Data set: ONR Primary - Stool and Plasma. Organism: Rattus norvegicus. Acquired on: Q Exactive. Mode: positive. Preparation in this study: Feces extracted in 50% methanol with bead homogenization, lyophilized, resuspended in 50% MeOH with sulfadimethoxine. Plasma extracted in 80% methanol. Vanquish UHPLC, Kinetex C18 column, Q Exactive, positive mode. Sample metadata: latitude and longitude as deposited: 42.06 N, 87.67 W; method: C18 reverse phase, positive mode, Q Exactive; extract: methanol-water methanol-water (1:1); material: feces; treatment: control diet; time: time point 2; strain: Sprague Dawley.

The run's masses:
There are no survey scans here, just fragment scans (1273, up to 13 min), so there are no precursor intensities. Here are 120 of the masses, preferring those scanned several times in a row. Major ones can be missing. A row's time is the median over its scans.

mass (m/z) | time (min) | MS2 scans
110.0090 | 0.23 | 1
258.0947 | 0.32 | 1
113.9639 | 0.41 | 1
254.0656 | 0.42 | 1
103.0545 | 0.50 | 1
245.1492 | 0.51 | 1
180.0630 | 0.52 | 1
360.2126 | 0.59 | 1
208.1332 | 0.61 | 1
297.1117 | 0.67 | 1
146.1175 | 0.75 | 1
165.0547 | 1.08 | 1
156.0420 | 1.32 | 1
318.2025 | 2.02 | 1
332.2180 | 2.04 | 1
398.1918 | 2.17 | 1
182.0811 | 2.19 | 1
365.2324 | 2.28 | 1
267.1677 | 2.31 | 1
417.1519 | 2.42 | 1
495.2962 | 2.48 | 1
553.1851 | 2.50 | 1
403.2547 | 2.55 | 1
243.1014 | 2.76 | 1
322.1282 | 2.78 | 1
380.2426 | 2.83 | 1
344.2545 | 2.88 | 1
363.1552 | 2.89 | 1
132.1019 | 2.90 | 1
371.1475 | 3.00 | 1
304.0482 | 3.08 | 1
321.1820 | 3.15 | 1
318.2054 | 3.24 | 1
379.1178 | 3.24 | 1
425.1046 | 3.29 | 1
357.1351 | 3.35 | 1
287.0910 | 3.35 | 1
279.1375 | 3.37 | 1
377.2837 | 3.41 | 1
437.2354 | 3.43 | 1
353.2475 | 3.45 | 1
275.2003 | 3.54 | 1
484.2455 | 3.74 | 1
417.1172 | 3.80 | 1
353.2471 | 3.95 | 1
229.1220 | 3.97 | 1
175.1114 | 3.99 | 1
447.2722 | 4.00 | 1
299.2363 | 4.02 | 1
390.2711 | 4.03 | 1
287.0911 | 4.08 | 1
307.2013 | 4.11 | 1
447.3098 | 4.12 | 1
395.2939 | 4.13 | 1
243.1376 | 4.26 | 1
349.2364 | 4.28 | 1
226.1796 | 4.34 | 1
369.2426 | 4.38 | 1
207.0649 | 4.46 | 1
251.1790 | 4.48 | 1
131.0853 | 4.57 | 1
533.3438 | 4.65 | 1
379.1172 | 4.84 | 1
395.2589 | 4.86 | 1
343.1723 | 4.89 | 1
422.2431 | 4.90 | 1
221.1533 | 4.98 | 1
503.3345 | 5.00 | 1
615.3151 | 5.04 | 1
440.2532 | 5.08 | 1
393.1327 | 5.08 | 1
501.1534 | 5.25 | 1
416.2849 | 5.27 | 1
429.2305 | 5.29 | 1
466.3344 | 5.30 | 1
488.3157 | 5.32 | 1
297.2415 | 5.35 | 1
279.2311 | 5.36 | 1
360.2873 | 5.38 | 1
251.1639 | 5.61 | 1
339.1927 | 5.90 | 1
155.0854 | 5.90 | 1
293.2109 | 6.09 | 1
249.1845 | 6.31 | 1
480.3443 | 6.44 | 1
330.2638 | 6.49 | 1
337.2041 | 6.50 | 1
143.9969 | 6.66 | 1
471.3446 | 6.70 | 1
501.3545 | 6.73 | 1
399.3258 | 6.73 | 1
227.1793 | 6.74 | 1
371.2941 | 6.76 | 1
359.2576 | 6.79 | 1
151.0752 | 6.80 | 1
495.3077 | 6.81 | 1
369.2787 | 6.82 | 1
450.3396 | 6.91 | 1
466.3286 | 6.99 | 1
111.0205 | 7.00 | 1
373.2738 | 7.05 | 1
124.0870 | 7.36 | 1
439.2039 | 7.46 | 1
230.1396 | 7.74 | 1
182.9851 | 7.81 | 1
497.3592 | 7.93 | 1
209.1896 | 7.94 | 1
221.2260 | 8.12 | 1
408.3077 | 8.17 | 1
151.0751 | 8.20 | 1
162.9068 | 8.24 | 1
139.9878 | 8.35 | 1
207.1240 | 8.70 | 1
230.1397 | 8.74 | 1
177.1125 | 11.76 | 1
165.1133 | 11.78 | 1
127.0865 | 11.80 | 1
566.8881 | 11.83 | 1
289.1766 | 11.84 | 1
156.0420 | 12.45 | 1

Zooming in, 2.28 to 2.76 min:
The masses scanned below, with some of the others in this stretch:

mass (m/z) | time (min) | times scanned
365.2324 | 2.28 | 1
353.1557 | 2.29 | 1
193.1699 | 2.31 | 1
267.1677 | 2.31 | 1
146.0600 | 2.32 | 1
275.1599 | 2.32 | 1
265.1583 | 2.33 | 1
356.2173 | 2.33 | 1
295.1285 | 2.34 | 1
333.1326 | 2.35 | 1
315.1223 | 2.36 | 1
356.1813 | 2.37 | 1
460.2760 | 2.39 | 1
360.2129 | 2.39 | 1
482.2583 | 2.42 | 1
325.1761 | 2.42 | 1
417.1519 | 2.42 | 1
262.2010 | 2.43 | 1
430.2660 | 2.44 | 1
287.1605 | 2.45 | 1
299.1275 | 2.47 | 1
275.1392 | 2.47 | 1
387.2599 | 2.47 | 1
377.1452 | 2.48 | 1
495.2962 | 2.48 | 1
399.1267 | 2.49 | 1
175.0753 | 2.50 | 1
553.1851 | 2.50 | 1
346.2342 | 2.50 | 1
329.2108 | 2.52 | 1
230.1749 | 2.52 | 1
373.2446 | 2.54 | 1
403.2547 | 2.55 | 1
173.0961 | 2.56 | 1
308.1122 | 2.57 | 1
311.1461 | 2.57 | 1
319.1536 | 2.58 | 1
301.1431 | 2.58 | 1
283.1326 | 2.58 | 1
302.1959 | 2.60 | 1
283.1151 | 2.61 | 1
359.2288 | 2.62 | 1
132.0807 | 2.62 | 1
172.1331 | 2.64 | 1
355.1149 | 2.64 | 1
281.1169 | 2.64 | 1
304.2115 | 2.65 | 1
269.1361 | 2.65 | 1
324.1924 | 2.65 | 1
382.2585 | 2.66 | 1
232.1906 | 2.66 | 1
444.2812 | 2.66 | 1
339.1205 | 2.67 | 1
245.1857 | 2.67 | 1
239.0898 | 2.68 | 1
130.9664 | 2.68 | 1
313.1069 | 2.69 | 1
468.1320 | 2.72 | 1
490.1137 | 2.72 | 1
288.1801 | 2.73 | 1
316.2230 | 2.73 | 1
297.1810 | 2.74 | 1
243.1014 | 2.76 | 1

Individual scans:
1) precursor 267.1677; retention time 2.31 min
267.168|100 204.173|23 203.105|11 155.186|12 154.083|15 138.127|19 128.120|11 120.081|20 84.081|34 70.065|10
Likely formula C12H24N2O3 ([M+Na]+, ion C12H24N2NaO3+). A better scan would help confirm this. Estimated probability 0.91.
Possible structures for C12H24N2O3 [M+Na]+ (probability): Leucylleucine, CC(C)CC(N)C(=O)NC(CC(C)C)C(=O)O: 37%; Isoleucylisoleucine, CCC(C)C(N)C(=O)NC(C(=O)O)C(C)CC: 12%; H-Ile-Leu-OH, CCC(C)C(N)C(=O)NC(CC(C)C)C(=O)O: 11%; H-Leu-Ile-OH, CCC(C)C(NC(=O)C(N)CC(C)C)C(=O)O: 3%; something else: 37%
Fragment ions: 70.065: C4H8N+; 84.081: C5H10N+; 120.081: C8H10N+; 138.127: C9H16N+; 154.083: C6H13NNaO2+; 267.168: precursor

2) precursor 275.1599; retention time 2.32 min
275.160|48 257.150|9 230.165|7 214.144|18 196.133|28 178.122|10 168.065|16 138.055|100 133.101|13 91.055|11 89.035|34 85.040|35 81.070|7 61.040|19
Ion formula probably C12H23N2O5+. Estimated probability 0.79.
Fragment ions: 81.070: C6H9+; 85.040: C3H5N2O+; 89.035: C2H5N2O2+; 91.055: C7H7+; 133.101: C10H13+; 138.055: C7H8NO2+; 178.122: C11H16NO+; 196.133: C11H18NO2+ loss of CH5NO3; 214.144: C11H20NO3+ loss of CH3NO2; 257.150: C12H21N2O4+ loss of H2O; 275.160: precursor

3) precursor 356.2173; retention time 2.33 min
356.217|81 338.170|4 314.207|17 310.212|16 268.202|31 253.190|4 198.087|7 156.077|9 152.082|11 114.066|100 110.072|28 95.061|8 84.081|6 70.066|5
[M+H]+ of C17H29N3O5, probably N(alpha)-acetyl-N(tele)-(1,4-dihydroxynonan-3-yl)-histidine, CCCCCC(O)C(CCO)n1cnc(CC(NC(C)=O)C(=O)O)c1. Estimated probability 0.75.
Possible structures for C17H29N3O5 [M+H]+ (probability): N(alpha)-acetyl-N(tele)-(1,4-dihydroxynonan-3-yl)-histidine, CCCCCC(O)C(CCO)n1cnc(CC(NC(C)=O)C(=O)O)c1: 75%; something else: 25%
Fragment ions: 70.066: C4H8N+; 84.081: C5H10N+; 95.061: C5H7N2+; 110.072: C5H8N3+ histidine immonium; 114.066: C4H8N3O+; 152.082: C7H10N3O+; 156.077: C6H10N3O2+; 198.087: C8H12N3O3+ (*n1cnc(CC(NC(C)=O)C(=O)O)c1); 268.202: C14H26N3O2+ loss of C3H4O3; 310.212: C16H28N3O3+ loss of CH2O2; 314.207: C15H28N3O4+ loss of C2H2O; 356.217: precursor

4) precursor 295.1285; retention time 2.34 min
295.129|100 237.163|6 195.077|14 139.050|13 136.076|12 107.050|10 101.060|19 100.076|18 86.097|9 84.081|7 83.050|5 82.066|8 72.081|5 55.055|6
Ion formula probably C14H19N2O5+. Estimated probability 0.69.
Fragment ions: 55.055: C4H7+; 72.081: C4H10N+; 82.066: C5H8N+; 83.050: C5H7O+; 84.081: C5H10N+; 86.097: C5H12N+; 100.076: C5H10NO+; 101.060: C5H9O2+; 107.050: C7H7O+; 136.076: C8H10NO+; 139.050: C6H7N2O2+; 195.077: C9H11N2O3+; 295.129: precursor

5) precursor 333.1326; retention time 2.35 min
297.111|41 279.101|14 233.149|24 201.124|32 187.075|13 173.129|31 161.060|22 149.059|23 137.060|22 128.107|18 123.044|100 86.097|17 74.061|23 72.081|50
Losses from the precursor: 2 H2O to 297.111, 3 H2O to 279.101, C6H10O4 to 187.075. Low-mass fragments fit 173.129 C8H17N2O2+, 128.107 C7H14NO+, 123.044 C7H7O2+, 86.097 C5H12N+, 72.081 C4H10N+. No confident formula. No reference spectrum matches.

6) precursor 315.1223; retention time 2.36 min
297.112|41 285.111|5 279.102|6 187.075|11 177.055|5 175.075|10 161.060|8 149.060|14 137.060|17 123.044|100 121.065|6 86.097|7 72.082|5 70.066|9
Likely formula C18H18O5 ([M+H]+, ion C18H19O5+). Estimated probability 0.75.
Fragment ions: 121.065: C8H9O+; 123.044: C7H7O2+; 137.060: C8H9O2+; 149.060: C9H9O2+; 161.060: C10H9O2+; 175.075: C11H11O2+; 177.055: C10H9O3+; 187.075: C12H11O2+; 279.102: C18H15O3+ loss of 2 H2O; 297.112: C18H17O4+ loss of H2O

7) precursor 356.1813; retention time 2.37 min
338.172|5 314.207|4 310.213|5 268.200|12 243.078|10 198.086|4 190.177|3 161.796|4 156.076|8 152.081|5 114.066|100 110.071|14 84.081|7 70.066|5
Ranked ion formulas (unconfirmed): C16H26N3O6+ 0.74. The first would be C16H25N3O6 as [M+H]+. If C16H26N3O6+: assigned product ions: 338.172 C16H24N3O5+, 243.078 C13H11N2O3+, 156.076 C6H10N3O2+, 152.081 C7H10N3O+, 114.066 C4H8N3O+, 110.071 C5H8N3+, 84.081 C5H10N+, 70.066 C4H8N+. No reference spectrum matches.

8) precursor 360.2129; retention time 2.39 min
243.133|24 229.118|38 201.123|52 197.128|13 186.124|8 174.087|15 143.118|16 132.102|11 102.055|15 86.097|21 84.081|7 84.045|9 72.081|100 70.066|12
Likely formula C16H29N3O6 ([M+H]+, ion C16H30N3O6+). Estimated probability 0.95.
Possible structures for C16H29N3O6 [M+H]+ (probability): Val-Glu-Ile, CCC(C)C(NC(=O)C(CCC(=O)O)NC(=O)C(N)C(C)C)C(=O)O: 7%; Glu-Val-Ile, CCC(C)C(NC(=O)C(NC(=O)C(N)CCC(=O)O)C(C)C)C(=O)O: 3%; something else: 90%
Fragment ions: 70.066: C4H8N+; 72.081: C4H10N+; 84.045: C4H6NO+; 84.081: C5H10N+; 86.097: C5H12N+; 102.055: C4H8NO2+; 132.102: C6H14NO2+; 143.118: C7H15N2O+; 174.087: C6H12N3O3+; 186.124: C8H16N3O2+; 197.128: C10H17N2O2+; 201.123: C9H17N2O3+; 229.118: C10H17N2O4+; 243.133: C11H19N2O4+

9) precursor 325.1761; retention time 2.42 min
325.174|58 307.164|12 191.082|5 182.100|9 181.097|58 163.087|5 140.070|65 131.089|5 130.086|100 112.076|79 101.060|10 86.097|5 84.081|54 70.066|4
Ranked ion formulas (unconfirmed): C16H25N2O5+ 0.85. The first would be C16H24N2O5 as [M+H]+. If C16H25N2O5+: assigned ions: 191.082 C10H11N2O2+, 181.097 C9H13N2O2+, 163.087 C9H11N2O+, 140.070 C7H10NO2+, 130.086 C6H12NO2+, 112.076 C6H10NO+, 101.060 C5H9O2+, 86.097 C5H12N+, 84.081 C5H10N+, 70.066 C4H8N+. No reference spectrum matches.

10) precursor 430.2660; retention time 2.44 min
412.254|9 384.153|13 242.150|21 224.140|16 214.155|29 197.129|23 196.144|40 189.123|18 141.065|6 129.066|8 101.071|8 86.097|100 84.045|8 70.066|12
Likely formula C19H35N5O6 ([M+H]+, ion C19H36N5O6+). Estimated probability 0.89.
Possible structures for C19H35N5O6 [M+H]+ (probability): CC(C)CC(NC(=O)C(N)CCC(N)=O)C(=O)NC(CC(C)C)C(=O)NCC(=O)O: 17%; something else: 83%
Fragment ions: 70.066: C4H8N+; 84.045: C4H6NO+; 86.097: C5H12N+; 101.071: C4H9N2O+; 129.066: C5H9N2O2+; 141.065: C6H9N2O2+; 189.123: C8H17N2O3+; 196.144: C10H18N3O+; 197.129: C10H17N2O2+; 214.155: C10H20N3O2+; 224.140: C11H18N3O2+; 242.150: C11H20N3O3+

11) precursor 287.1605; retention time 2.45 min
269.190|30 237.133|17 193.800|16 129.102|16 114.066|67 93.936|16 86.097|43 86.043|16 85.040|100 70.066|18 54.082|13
Ion formula probably C13H23N2O5+. A better scan would help confirm this.

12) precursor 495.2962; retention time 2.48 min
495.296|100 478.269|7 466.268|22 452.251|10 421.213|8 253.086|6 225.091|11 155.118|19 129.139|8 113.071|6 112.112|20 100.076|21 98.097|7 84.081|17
Likely formula C28H38N4O4 ([M+H]+, ion C28H39N4O4+). Estimated probability 0.97.
Possible structures for C28H38N4O4 [M+H]+ (probability): O=C1CC2NCCCNCCCCN(CCCN1)C(=O)CCc1ccc(O)c(c1)Oc1ccc2cc1 (in silico): 18%; something else: 82%
Fragment ions: 84.081: C5H10N+; 98.097: C6H12N+; 100.076: C5H10NO+; 112.112: C7H14N+; 113.071: C5H9N2O+; 129.139: C7H17N2+; 155.118: C8H15N2O+; 225.091: C15H13O2+; 253.086: C16H13O3+; 421.213: C25H29N2O4+ loss of C3H10N2; 478.269: C28H36N3O4+ loss of NH3; 495.296: precursor

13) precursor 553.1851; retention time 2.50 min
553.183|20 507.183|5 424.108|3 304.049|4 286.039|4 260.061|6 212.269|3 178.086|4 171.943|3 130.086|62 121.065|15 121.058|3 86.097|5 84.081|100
Low-mass fragments fit 130.086 C6H12NO2+, 121.065 C8H9O+, 84.081 C5H10N+. Ranked ion formulas (unconfirmed): C21H33N2O15+ 0.34. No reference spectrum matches.

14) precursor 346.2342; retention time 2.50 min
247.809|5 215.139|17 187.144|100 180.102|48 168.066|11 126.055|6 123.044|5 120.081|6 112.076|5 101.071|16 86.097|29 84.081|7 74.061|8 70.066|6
[M+H]+ of C16H31N3O5; a weak lead is Thr-Leu-Ile, CCC(C)C(NC(=O)C(CC(C)C)NC(=O)C(N)C(C)O)C(=O)O or something close to it. Estimated probability 0.50.
Fragment ions: 70.066: C4H8N+; 74.061: C3H8NO+; 84.081: C5H10N+; 86.097: C5H12N+; 101.071: C4H9N2O+; 112.076: C6H10NO+; 120.081: C8H10N+; 123.044: C7H7O2+; 126.055: C6H8NO2+; 168.066: C8H10NO3+; 180.102: C10H14NO2+; 187.144: C9H19N2O2+; 215.139: C10H19N2O3+

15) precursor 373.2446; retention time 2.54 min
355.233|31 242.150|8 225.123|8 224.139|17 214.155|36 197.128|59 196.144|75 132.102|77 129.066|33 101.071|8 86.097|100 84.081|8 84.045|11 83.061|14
Likely formula C17H32N4O5 ([M+H]+, ion C17H33N4O5+). Estimated probability 0.97.
Possible structures for C17H32N4O5 [M+H]+ (probability): Gln-Ile-Leu, CCC(C)C(NC(=O)C(N)CCC(N)=O)C(=O)NC(CC(C)C)C(=O)O: 8%; Gln-Leu-Ile, CCC(C)C(NC(=O)C(CC(C)C)NC(=O)C(N)CCC(N)=O)C(=O)O: 5%; Gln-Leu-Leu, CC(C)CC(NC(=O)C(CC(C)C)NC(=O)C(N)CCC(N)=O)C(=O)O: 5%; something else: 82%
Fragment ions: 83.061: C4H7N2+; 84.045: C4H6NO+; 84.081: C5H10N+; 86.097: C5H12N+; 101.071: C4H9N2O+; 129.066: C5H9N2O2+; 132.102: C6H14NO2+; 196.144: C10H18N3O+; 197.128: C10H17N2O2+; 214.155: C10H20N3O2+; 224.139: C11H18N3O2+; 225.123: C11H17N2O3+; 242.150: C11H20N3O3+; 355.233: C17H31N4O4+ loss of H2O

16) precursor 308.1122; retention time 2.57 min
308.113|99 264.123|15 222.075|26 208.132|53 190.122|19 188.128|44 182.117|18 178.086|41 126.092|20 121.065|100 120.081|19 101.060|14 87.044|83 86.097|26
Ion formula probably C15H18NO6+. Estimated probability 0.74.
Fragment ions: 86.097: C5H12N+; 87.044: C4H7O2+; 101.060: C5H9O2+; 120.081: C8H10N+; 121.065: C8H9O+; 126.092: C7H12NO+; 178.086: C10H12NO2+; 190.122: C12H16NO+; 208.132: C12H18NO2+ loss of C3O4; 264.123: C14H18NO4+ loss of CO2; 308.113: precursor

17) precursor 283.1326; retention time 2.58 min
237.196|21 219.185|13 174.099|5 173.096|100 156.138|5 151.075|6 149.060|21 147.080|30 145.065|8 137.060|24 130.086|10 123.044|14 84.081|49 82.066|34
Low-mass fragments fit 130.086 C6H12NO2+, 123.044 C7H7O2+, 84.081 C5H10N+, 82.066 C5H8N+. No confident formula. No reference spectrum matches.

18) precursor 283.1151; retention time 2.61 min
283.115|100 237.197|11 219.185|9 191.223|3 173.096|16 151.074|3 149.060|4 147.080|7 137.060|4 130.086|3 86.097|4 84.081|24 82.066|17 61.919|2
Losses from the precursor: C5H8O4 to 151.074. Low-mass fragments fit 130.086 C6H12NO2+, 86.097 C5H12N+. No confident formula. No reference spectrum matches.

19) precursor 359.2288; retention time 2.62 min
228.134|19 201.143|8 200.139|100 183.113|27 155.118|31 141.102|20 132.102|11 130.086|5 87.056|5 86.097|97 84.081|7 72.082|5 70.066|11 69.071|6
[M+H]+ of C16H30N4O5; a weak lead is Asn-Leu-Ile, CCC(C)C(NC(=O)C(CC(C)C)NC(=O)C(N)CC(N)=O)C(=O)O or something close to it. Estimated probability 0.52.
Fragment ions: 69.071: C5H9+; 70.066: C4H8N+; 72.082: C4H10N+; 84.081: C5H10N+; 86.097: C5H12N+; 87.056: C3H7N2O+; 130.086: C6H12NO2+; 132.102: C6H14NO2+; 141.102: C7H13N2O+; 155.118: C8H15N2O+; 183.113: C9H15N2O2+; 200.139: C9H18N3O2+; 228.134: C10H18N3O3+

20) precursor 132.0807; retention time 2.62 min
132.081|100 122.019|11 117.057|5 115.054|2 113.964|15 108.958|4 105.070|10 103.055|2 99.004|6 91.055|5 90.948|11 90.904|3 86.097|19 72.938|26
Ion formula probably C9H10N+.

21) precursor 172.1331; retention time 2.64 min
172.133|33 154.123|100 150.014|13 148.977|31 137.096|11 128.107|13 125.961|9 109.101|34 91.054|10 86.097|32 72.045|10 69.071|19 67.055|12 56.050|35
[M+H]+ of C9H17NO2; best candidate, uncertain: gabapentin, NCC1(CC(=O)O)CCCCC1. Estimated probability 0.68.
Possible structures for C9H17NO2 [M+H]+ (probability): gabapentin, NCC1(CC(=O)O)CCCCC1: 68%; something else: 32%
Fragment ions: 56.050: C3H6N+; 67.055: C5H7+; 69.071: C5H9+; 72.045: C3H6NO+; 86.097: C5H12N+ loss of C4H6O2; 91.054: C7H7+; 109.101: C8H13+ loss of CH5NO2; 128.107: C7H14NO+ loss of C2H4O; 137.096: C9H13O+ loss of H2O + NH3; 154.123: C9H16NO+ loss of H2O; 172.133: precursor

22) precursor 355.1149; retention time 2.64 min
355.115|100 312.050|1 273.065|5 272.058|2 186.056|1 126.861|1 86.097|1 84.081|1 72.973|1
Low-mass fragments fit 86.097 C5H12N+, 84.081 C5H10N+. No confident formula. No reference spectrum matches.

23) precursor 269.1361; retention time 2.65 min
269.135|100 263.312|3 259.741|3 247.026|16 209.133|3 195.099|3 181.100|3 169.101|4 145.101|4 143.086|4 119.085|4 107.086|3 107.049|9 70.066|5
Low-mass fragments fit 145.101 C11H13+, 143.086 C11H11+, 119.085 C9H11+, 107.086 C8H11+, 70.066 C4H8N+. No confident formula. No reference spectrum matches.

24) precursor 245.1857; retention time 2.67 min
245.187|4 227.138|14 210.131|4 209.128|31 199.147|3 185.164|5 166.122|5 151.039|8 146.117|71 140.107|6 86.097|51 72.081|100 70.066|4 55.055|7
[M+H]+ of C12H24N2O3; a weak lead is Isoleucylisoleucine, CCC(C)C(N)C(=O)NC(C(=O)O)C(C)CC or something close to it. Estimated probability 0.57.
Fragment ions: 55.055: C4H7+; 70.066: C4H8N+; 72.081: C4H10N+; 86.097: C5H12N+; 140.107: C8H14NO+; 146.117: C7H16NO2+ loss of C5H9NO; 166.122: C10H16NO+; 245.187: precursor

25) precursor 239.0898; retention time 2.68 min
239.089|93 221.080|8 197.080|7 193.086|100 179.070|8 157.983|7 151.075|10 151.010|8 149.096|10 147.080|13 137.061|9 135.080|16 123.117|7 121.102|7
Losses from the precursor: CH2O2 to 193.086. Low-mass fragments fit 147.080 C10H11O+, 135.080 C9H11O+. No confident formula. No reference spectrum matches.

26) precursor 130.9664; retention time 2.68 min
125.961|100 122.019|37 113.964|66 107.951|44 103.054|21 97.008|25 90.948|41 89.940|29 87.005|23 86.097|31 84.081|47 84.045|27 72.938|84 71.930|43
Likely inorganic or metal-containing ion. Estimated probability 0.80.

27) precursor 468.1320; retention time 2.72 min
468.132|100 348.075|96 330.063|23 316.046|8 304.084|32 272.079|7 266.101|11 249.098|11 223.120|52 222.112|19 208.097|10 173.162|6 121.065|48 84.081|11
Low-mass fragments fit 121.065 C8H9O+, 84.081 C5H10N+. No confident formula. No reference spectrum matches.

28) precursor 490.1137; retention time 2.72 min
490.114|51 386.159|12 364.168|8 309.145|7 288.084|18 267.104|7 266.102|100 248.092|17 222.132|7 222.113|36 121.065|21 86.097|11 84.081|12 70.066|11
Low-mass fragments fit 121.065 C8H9O+, 86.097 C5H12N+, 84.081 C5H10N+. No confident formula. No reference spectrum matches.

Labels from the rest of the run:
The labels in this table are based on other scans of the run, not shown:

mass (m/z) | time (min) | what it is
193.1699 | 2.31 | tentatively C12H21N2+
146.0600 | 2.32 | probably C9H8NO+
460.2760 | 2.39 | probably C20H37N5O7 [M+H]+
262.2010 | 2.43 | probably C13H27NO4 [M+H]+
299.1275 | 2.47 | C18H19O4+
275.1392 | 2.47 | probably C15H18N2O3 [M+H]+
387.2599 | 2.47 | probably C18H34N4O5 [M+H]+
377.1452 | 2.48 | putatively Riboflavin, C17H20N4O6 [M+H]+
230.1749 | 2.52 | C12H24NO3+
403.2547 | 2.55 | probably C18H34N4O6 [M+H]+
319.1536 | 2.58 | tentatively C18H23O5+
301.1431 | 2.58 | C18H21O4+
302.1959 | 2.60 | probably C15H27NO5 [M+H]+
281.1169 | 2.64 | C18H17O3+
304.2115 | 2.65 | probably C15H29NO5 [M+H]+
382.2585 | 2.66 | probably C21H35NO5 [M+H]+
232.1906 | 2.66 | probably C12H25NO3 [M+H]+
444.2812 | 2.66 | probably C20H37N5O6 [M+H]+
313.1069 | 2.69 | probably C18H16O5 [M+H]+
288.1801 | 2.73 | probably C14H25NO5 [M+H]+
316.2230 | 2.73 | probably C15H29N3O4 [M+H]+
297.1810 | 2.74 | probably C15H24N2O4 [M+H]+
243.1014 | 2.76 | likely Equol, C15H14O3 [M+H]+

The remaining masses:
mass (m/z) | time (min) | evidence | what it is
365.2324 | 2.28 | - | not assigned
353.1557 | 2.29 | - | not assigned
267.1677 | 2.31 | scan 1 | probably C12H24N2O3 [M+Na]+
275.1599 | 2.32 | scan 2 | tentatively C12H23N2O5+
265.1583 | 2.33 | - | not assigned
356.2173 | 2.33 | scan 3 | likely N(alpha)-acetyl-N(tele)-(1,4-dihydroxynonan-3-yl)-histidine, C17H29N3O5 [M+H]+
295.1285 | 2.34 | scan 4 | tentatively C14H19N2O5+
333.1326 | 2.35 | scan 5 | not assigned
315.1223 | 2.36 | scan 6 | probably C18H18O5 [M+H]+
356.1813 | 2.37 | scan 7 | not assigned
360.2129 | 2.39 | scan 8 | probably C16H29N3O6 [M+H]+
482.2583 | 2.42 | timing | probably [M+Na]+ of the molecule that gives 460.2760 (C20H37N5O7)
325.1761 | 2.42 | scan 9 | not assigned
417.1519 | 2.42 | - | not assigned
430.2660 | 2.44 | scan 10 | probably C19H35N5O6 [M+H]+
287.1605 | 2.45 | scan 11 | tentatively C13H23N2O5+
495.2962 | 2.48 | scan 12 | probably C28H38N4O4 [M+H]+
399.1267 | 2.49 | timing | probably [M+Na]+ of the molecule that gives 377.1452 (putatively Riboflavin)
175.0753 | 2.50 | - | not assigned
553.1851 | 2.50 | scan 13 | not assigned
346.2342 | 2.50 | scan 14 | tentatively Thr-Leu-Ile or an isomer, C16H31N3O5 [M+H]+
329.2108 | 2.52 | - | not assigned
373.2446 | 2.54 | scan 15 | probably C17H32N4O5 [M+H]+
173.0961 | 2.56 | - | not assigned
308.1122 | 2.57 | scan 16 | tentatively C15H18NO6+
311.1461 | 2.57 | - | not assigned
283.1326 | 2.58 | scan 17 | not assigned
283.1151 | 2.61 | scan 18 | not assigned
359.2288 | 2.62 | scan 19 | tentatively Asn-Leu-Ile or an isomer, C16H30N4O5 [M+H]+
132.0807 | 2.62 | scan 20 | tentatively C9H10N+
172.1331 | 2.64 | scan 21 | tentatively gabapentin, C9H17NO2 [M+H]+
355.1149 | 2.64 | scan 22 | not assigned
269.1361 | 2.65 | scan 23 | not assigned
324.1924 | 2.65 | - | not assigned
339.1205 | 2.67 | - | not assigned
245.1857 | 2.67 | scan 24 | tentatively Isoleucylisoleucine or an isomer, C12H24N2O3 [M+H]+
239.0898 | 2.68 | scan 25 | not assigned
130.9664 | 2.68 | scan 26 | probably an inorganic or metal-containing ion
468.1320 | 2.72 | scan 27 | not assigned
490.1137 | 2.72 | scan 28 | not assigned

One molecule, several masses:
- At 2.39 min, 2 masses probably come from one molecule, C20H37N5O7: 460.2760 [M+H]+ and 482.2583 [M+Na]+.
- At 2.48 min, 2 masses probably come from one molecule, putatively Riboflavin (C17H20N4O6): 377.1452 [M+H]+ and 399.1267 [M+Na]+.